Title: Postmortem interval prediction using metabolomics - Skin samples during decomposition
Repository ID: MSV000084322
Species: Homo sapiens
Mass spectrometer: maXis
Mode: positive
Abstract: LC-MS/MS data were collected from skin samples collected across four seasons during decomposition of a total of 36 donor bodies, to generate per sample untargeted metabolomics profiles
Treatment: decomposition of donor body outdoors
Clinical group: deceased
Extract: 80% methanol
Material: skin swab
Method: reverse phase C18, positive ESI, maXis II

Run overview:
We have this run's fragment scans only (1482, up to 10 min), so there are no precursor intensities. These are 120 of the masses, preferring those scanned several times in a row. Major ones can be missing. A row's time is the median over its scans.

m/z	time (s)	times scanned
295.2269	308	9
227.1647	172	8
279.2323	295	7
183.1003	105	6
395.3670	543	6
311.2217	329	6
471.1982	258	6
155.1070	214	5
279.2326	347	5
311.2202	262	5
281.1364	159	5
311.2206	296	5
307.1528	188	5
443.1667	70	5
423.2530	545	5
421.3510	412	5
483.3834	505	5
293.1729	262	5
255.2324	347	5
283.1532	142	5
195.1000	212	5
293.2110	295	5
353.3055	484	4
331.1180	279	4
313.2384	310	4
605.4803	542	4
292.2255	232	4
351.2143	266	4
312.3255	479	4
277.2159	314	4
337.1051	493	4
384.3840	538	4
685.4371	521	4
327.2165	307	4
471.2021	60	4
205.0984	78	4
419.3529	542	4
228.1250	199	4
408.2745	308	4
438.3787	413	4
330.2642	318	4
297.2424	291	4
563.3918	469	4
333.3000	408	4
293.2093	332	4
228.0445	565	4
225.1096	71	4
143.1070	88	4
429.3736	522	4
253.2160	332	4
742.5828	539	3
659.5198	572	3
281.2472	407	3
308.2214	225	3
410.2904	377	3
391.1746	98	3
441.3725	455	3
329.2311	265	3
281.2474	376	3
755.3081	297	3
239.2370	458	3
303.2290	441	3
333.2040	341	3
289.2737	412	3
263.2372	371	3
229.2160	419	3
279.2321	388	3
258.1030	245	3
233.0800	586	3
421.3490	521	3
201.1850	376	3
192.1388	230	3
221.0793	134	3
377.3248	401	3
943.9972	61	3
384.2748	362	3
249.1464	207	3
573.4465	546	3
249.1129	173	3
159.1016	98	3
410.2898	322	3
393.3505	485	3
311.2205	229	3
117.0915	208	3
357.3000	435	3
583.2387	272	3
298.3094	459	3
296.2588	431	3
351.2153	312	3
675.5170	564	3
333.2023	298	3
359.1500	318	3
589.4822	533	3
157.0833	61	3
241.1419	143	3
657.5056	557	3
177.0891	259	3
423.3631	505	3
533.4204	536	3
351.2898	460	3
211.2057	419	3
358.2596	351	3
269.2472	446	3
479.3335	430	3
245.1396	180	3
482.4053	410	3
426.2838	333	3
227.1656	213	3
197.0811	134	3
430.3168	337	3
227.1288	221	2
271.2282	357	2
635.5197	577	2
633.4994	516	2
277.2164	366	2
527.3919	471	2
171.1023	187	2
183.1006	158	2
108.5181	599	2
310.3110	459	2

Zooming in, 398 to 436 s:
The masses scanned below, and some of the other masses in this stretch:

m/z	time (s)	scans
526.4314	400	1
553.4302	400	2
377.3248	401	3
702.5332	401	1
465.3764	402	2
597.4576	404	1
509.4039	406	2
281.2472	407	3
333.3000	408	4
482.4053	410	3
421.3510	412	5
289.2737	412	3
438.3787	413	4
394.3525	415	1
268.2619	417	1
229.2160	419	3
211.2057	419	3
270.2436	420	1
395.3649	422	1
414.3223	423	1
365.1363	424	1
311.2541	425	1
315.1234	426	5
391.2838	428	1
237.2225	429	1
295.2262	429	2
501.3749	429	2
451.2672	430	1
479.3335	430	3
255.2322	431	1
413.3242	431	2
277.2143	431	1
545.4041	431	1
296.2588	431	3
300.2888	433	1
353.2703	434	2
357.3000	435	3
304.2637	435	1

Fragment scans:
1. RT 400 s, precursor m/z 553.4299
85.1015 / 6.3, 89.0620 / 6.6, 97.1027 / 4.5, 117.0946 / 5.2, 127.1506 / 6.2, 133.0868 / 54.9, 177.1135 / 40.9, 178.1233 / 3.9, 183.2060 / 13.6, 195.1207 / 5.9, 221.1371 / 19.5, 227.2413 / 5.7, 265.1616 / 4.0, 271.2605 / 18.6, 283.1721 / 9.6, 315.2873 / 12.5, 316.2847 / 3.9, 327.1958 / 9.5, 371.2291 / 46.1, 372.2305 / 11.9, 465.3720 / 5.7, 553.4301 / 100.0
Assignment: C29H61O9+; most likely C29H60O9 as [M+H]+. No structure assigned.
Peak formulas, by exact mass: 85.1015: C6H13+; 97.1027: C7H13+; 133.0868: C6H13O3+; 177.1135: C8H17O4+; 195.1207: C8H19O5+; 221.1371: C10H21O5+; 271.2605: C17H35O2+; 315.2873: C19H39O3+; 371.2291: C16H35O9+ loss of C13H26; 553.4301: C29H61O9+ precursor
Possible structures for C29H60O9 [M+H]+ (probability): 36% CCCCCCCCCCCCCOCCOCCOCCOCCOCCOCCOCCOCCO; 5% CC(C)CCCCCCCCCCOCCOCCOCCOCCOCCOCCOCCOCCO; 59% something else

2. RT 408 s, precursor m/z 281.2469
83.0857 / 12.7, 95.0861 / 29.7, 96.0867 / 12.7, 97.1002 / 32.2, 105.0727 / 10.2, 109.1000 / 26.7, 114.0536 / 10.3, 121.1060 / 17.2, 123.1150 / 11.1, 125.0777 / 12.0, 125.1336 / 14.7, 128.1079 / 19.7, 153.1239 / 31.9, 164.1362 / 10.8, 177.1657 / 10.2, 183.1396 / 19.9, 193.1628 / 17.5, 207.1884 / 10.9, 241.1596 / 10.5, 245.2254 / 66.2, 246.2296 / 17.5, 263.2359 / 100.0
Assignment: Ion formula C18H33O2+; adduct and structure open.
Peak formulas, by exact mass: 83.0857: C6H11+ loss of C12H22O2; 95.0861: C7H11+ loss of C11H22O2; 97.1002: C7H13+ loss of C11H20O2; 109.1000: C8H13+ loss of C10H20O2; 125.1336: C9H17+ loss of C9H16O2; 177.1657: C13H21+ loss of C5H12O2; 183.1396: C11H19O2+ loss of C7H14; 245.2254: C18H29+ loss of 2 H2O; 263.2359: C18H31O+ loss of H2O

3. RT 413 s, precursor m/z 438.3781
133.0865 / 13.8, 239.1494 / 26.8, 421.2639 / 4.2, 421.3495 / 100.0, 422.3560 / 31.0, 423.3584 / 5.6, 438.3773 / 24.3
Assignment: C23H52NO6+; most likely C23H48O6 as [M+NH4]+. No structure assigned.
Peak formulas, by exact mass: 239.1494: C10H23O6+ loss of C13H29N; 421.3495: C23H49O6+ loss of NH3; 438.3773: C23H52NO6+ precursor
Possible structures for C23H48O6 [M+NH4]+ (probability): 37% 2-[2-[2-[2-(2-tridecoxyethoxy)ethoxy]ethoxy]ethoxy]ethanol, CCCCCCCCCCCCCOCCOCCOCCOCCOCCO; 3% CCCCCCCCCCC(C)COCCOCCOCCOCCOCCO (in silico); 60% something else

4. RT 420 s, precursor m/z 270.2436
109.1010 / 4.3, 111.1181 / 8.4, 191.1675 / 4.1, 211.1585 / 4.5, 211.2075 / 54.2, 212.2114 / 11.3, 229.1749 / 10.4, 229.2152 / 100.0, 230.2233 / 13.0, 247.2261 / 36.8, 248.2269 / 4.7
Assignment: Best ion formula, uncertain: C16H32NO2+.
Peak formulas, by exact mass: 109.1010: C8H13+ loss of C8H19NO2; 111.1181: C8H15+ loss of C8H17NO2; 211.2075: C14H27O+ loss of C2H5NO; 229.2152: C14H29O2+ loss of C2H3N

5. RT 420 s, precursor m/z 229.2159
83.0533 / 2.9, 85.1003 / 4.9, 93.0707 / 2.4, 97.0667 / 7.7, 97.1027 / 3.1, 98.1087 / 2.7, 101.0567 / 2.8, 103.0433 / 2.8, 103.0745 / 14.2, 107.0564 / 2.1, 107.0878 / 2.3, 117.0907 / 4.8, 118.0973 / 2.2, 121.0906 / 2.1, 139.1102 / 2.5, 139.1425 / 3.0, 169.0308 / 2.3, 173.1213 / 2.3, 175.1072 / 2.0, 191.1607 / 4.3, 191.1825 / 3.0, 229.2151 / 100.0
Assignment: Ion formula C14H29O2+; adduct and structure open.

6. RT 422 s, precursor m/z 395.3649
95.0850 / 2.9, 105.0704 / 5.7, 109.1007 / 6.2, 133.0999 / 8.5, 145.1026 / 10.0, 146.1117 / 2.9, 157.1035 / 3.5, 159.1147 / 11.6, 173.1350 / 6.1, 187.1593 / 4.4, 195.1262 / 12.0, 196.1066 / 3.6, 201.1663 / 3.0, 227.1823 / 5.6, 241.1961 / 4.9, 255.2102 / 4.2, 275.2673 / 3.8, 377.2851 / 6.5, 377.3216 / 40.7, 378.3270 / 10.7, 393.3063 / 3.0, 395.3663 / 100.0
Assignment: Best ion formula, uncertain: C29H47+. A better scan would help confirm this.

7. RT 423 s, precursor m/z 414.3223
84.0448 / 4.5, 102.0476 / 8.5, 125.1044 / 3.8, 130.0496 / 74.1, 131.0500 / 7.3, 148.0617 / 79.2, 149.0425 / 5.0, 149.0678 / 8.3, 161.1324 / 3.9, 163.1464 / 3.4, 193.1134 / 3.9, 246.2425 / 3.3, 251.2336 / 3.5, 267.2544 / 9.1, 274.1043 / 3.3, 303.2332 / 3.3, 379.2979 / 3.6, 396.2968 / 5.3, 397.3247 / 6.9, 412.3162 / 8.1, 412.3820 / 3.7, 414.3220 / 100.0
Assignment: [M+H]+ of C23H43NO5; probably Glu-C18:0, CCCCCCCCCCCCCCCCCC(=O)NC(CCC(=O)O)C(=O)O or a near isomer.
Peak formulas, by exact mass: 84.0448: C4H6NO+; 130.0496: C5H8NO3+; 148.0617: C5H10NO4+; 161.1324: C12H17+; 163.1464: C12H19+; 246.2425: C14H32NO2+ loss of C9H12O3; 303.2332: C20H31O2+; 414.3220: C23H44NO5+ precursor
Possible structures for C23H43NO5 [M+H]+ (probability): 43% Glu-C18:0, CCCCCCCCCCCCCCCCCC(=O)NC(CCC(=O)O)C(=O)O; 6% CCCCCCCCCCCCCC(=O)NC(CCC(=O)O)C(=O)OC(C)(C)C; 51% something else

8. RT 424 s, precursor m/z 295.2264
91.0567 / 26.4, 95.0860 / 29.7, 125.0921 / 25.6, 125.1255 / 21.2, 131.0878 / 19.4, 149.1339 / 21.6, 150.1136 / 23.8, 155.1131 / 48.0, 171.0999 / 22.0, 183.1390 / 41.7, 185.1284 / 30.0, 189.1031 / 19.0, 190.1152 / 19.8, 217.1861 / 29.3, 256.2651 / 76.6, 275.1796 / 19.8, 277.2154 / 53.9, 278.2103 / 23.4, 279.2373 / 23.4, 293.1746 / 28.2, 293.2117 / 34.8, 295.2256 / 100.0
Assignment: Best ion formula, uncertain: C18H31O3+. Much of the strong signal is not assigned to this ion.

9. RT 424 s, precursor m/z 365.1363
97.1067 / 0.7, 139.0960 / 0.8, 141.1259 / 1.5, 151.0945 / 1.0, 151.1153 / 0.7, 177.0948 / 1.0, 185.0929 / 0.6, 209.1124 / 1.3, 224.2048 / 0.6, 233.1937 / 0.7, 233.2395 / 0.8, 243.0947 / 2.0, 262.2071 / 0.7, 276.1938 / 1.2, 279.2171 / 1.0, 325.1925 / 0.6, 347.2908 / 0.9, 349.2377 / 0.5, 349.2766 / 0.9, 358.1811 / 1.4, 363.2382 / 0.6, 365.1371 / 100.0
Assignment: Ion formula C20H22NaO5+; adduct and structure open. This ion alone may not settle the call.

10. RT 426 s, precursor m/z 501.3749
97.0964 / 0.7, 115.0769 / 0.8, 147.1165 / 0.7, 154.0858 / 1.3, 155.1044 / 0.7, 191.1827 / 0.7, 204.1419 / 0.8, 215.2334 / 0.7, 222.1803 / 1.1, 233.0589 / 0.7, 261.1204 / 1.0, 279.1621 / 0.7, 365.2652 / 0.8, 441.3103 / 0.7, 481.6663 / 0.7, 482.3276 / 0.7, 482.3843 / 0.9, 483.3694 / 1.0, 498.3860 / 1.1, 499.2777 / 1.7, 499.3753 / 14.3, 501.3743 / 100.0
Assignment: Best ion formula, uncertain: C26H54NaO7+. This ion alone may not settle the call.

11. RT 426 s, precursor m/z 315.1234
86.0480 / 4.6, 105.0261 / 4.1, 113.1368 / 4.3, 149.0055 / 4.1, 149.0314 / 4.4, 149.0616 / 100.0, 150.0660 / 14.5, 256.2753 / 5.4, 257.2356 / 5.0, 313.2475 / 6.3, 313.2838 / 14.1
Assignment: Best ion formula, uncertain: C18H19O5+. A better scan would help confirm this. Much of the strong signal is not assigned to this ion.

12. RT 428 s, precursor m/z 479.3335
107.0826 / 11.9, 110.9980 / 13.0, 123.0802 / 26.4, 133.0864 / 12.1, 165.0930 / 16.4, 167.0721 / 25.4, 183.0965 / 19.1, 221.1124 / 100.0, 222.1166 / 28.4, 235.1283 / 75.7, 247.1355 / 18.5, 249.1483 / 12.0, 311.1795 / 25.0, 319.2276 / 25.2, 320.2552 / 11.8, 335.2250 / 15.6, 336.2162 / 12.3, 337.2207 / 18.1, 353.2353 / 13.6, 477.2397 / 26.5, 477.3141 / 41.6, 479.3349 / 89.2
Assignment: Best ion formula, uncertain: C26H48NaO6+. A better scan would help confirm this.

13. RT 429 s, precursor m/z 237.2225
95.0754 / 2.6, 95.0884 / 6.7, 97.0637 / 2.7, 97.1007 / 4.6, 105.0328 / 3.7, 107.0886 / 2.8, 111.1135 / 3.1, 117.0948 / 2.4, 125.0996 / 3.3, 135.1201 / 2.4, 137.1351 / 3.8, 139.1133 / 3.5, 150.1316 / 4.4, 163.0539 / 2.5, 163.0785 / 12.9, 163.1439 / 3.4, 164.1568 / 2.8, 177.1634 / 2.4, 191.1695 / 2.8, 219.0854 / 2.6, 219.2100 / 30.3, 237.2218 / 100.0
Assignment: Best ion formula, uncertain: C16H29O+.

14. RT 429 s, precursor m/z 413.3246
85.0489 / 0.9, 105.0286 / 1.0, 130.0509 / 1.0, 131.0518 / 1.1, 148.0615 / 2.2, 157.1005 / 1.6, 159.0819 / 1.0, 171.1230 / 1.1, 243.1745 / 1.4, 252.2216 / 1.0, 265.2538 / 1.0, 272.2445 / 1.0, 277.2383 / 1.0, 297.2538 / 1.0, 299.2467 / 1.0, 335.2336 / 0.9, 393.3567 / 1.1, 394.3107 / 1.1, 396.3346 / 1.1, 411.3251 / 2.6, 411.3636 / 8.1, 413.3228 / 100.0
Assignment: Best ion formula, uncertain: C24H45O5+. A better scan would help confirm this.

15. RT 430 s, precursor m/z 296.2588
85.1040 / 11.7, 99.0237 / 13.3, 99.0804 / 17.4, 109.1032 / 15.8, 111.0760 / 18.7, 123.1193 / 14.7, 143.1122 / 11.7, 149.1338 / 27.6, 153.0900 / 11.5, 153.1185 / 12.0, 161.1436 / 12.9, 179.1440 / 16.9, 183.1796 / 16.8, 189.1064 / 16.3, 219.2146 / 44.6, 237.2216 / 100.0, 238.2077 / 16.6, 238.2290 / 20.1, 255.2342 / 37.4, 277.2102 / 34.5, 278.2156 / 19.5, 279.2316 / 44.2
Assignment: Best ion formula, uncertain: C18H34NO2+.

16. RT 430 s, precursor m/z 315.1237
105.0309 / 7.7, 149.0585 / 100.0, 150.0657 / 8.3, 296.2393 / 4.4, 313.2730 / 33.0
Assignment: Likely Diethylene glycol dibenzoate, O=C(OCCOCCOC(=O)c1ccccc1)c1ccccc1 (C18H18O5, [M+H]+). A better scan would help confirm this.
Peak formulas, by exact mass: 149.0585: C9H9O2+ (*CCOC(=O)c1ccccc1)
Possible structures for C18H18O5 [M+H]+ (probability): 74% Diethylene glycol dibenzoate, O=C(OCCOCCOC(=O)c1ccccc1)c1ccccc1; 26% something else

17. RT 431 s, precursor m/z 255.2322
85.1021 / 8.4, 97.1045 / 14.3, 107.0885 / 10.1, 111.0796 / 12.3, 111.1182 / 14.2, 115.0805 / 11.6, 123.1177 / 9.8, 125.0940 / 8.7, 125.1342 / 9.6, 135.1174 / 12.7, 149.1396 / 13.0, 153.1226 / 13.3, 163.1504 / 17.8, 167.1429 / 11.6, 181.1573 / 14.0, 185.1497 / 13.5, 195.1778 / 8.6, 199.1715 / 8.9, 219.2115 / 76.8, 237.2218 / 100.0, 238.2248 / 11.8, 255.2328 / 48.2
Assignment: C16H31O2+; most likely C16H30O2 as [M+H]+. No structure assigned.
Peak formulas, by exact mass: 85.1021: C6H13+ loss of C10H18O2; 111.0796: C7H11O+ loss of C9H20O; 111.1182: C8H15+ loss of C8H16O2; 123.1177: C9H15+ loss of C7H16O2; 125.1342: C9H17+ loss of C7H14O2; 135.1174: C10H15+; 167.1429: C11H19O+ loss of C5H12O; 181.1573: C12H21O+ loss of C4H10O; 199.1715: C12H23O2+ loss of C4H8; 219.2115: C16H27+ loss of 2 H2O; 237.2218: C16H29O+ loss of H2O; 255.2328: C16H31O2+ precursor

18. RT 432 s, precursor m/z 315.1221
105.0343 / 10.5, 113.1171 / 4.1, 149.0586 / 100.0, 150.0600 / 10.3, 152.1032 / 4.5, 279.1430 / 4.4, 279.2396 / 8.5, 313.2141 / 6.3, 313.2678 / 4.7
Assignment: C18H19O5+; most likely C18H18O5 as [M+H]+. No structure assigned. A better scan would help confirm this.
Peak formulas, by exact mass: 105.0343: C7H5O+; 149.0586: C9H9O2+ loss of C9H10O3
Possible structures for C18H18O5 [M+H]+ (probability): 35% Diethylene glycol dibenzoate, O=C(OCCOCCOC(=O)c1ccccc1)c1ccccc1; 65% something else

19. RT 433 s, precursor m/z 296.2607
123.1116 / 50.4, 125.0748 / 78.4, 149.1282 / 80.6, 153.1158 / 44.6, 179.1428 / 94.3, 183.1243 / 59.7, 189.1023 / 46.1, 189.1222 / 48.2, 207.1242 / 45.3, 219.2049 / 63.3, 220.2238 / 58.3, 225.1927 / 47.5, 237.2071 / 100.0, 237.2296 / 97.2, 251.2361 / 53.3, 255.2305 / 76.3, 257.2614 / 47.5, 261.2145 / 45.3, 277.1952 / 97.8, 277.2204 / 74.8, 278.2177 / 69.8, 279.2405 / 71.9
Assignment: Best ion formula, uncertain: C18H34NO2+. A better scan would help confirm this. Much of the strong signal is not assigned to this ion.

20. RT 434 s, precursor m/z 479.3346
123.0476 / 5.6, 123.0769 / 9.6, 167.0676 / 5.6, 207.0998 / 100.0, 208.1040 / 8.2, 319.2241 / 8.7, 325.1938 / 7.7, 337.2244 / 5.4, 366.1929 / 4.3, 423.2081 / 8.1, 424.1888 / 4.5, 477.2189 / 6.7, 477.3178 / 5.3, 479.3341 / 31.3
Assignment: C26H48NaO6+; most likely C26H48O6 as [M+Na]+. No structure assigned. A better scan would help confirm this.
Peak formulas, by exact mass: 123.0769: C6H12NaO+; 167.0676: C7H12NaO3+; 319.2241: C18H32NaO3+ loss of C8H16O3; 479.3341: C26H48NaO6+ precursor

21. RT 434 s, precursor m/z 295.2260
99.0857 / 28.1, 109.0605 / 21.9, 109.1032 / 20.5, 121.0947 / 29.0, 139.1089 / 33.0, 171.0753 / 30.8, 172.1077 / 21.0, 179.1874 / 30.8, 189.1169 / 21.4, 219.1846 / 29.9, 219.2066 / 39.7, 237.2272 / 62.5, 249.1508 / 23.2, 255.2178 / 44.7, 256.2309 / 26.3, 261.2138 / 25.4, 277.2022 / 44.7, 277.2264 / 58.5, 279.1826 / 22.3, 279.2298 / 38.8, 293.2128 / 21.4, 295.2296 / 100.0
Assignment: Ion formula C18H31O3+; adduct and structure open. A better scan would help confirm this. Much of the strong signal is not assigned to this ion.

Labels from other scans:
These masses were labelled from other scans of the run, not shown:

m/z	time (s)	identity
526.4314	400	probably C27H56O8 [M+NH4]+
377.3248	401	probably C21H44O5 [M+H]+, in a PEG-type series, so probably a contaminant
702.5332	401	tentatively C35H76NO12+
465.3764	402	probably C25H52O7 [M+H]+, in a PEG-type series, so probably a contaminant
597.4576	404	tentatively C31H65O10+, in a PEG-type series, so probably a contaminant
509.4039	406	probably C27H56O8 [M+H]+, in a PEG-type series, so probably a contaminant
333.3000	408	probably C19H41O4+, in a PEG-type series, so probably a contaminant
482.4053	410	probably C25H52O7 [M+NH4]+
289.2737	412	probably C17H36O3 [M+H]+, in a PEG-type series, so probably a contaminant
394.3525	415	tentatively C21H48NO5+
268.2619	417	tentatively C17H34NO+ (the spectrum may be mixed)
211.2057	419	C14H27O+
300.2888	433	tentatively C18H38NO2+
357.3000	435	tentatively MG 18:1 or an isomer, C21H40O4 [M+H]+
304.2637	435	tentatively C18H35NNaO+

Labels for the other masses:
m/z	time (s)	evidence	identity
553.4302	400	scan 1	probably C29H60O9 [M+H]+, in a PEG-type series, so probably a contaminant
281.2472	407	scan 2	C18H33O2+
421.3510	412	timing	probably [M+H]+ of the molecule that gives 438.3787 (C23H48O6)
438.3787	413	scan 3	probably C23H48O6 [M+NH4]+
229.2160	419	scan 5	probably C14H29O2+
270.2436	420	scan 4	tentatively C16H32NO2+
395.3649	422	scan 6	tentatively C29H47+
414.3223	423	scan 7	likely Glu-C18:0 or an isomer, C23H43NO5 [M+H]+
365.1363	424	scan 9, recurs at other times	probably C20H22NaO5+ (perhaps background, or a peak's tail)
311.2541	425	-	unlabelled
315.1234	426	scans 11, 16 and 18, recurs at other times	likely Diethylene glycol dibenzoate, C18H18O5 [M+H]+, usually a lab contaminant (perhaps background, or a peak's tail)
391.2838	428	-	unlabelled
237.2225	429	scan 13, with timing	probably [M+H-H2O]+ of the molecule that gives 255.2322 (C16H30O2)
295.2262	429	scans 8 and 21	tentatively C18H31O3+ (the spectrum may be mixed)
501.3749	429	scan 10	tentatively C26H54NaO7+
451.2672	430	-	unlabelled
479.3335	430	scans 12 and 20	probably C26H48O6 [M+Na]+
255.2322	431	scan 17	probably C16H30O2 [M+H]+
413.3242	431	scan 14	tentatively C24H45O5+
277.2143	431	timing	probably [M+Na]+ of the molecule that gives 255.2322 (C16H30O2)
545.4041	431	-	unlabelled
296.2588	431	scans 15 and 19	tentatively C18H34NO2+
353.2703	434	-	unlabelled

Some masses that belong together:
- At 413 s, 2 masses probably come from one molecule, C23H48O6: 438.3787 [M+NH4]+ and 421.3510 [M+H]+.
- At 431 s, 3 masses probably come from one molecule, C16H30O2: 255.2322 [M+H]+, 277.2143 [M+Na]+ and 237.2225 [M+H-H2O]+.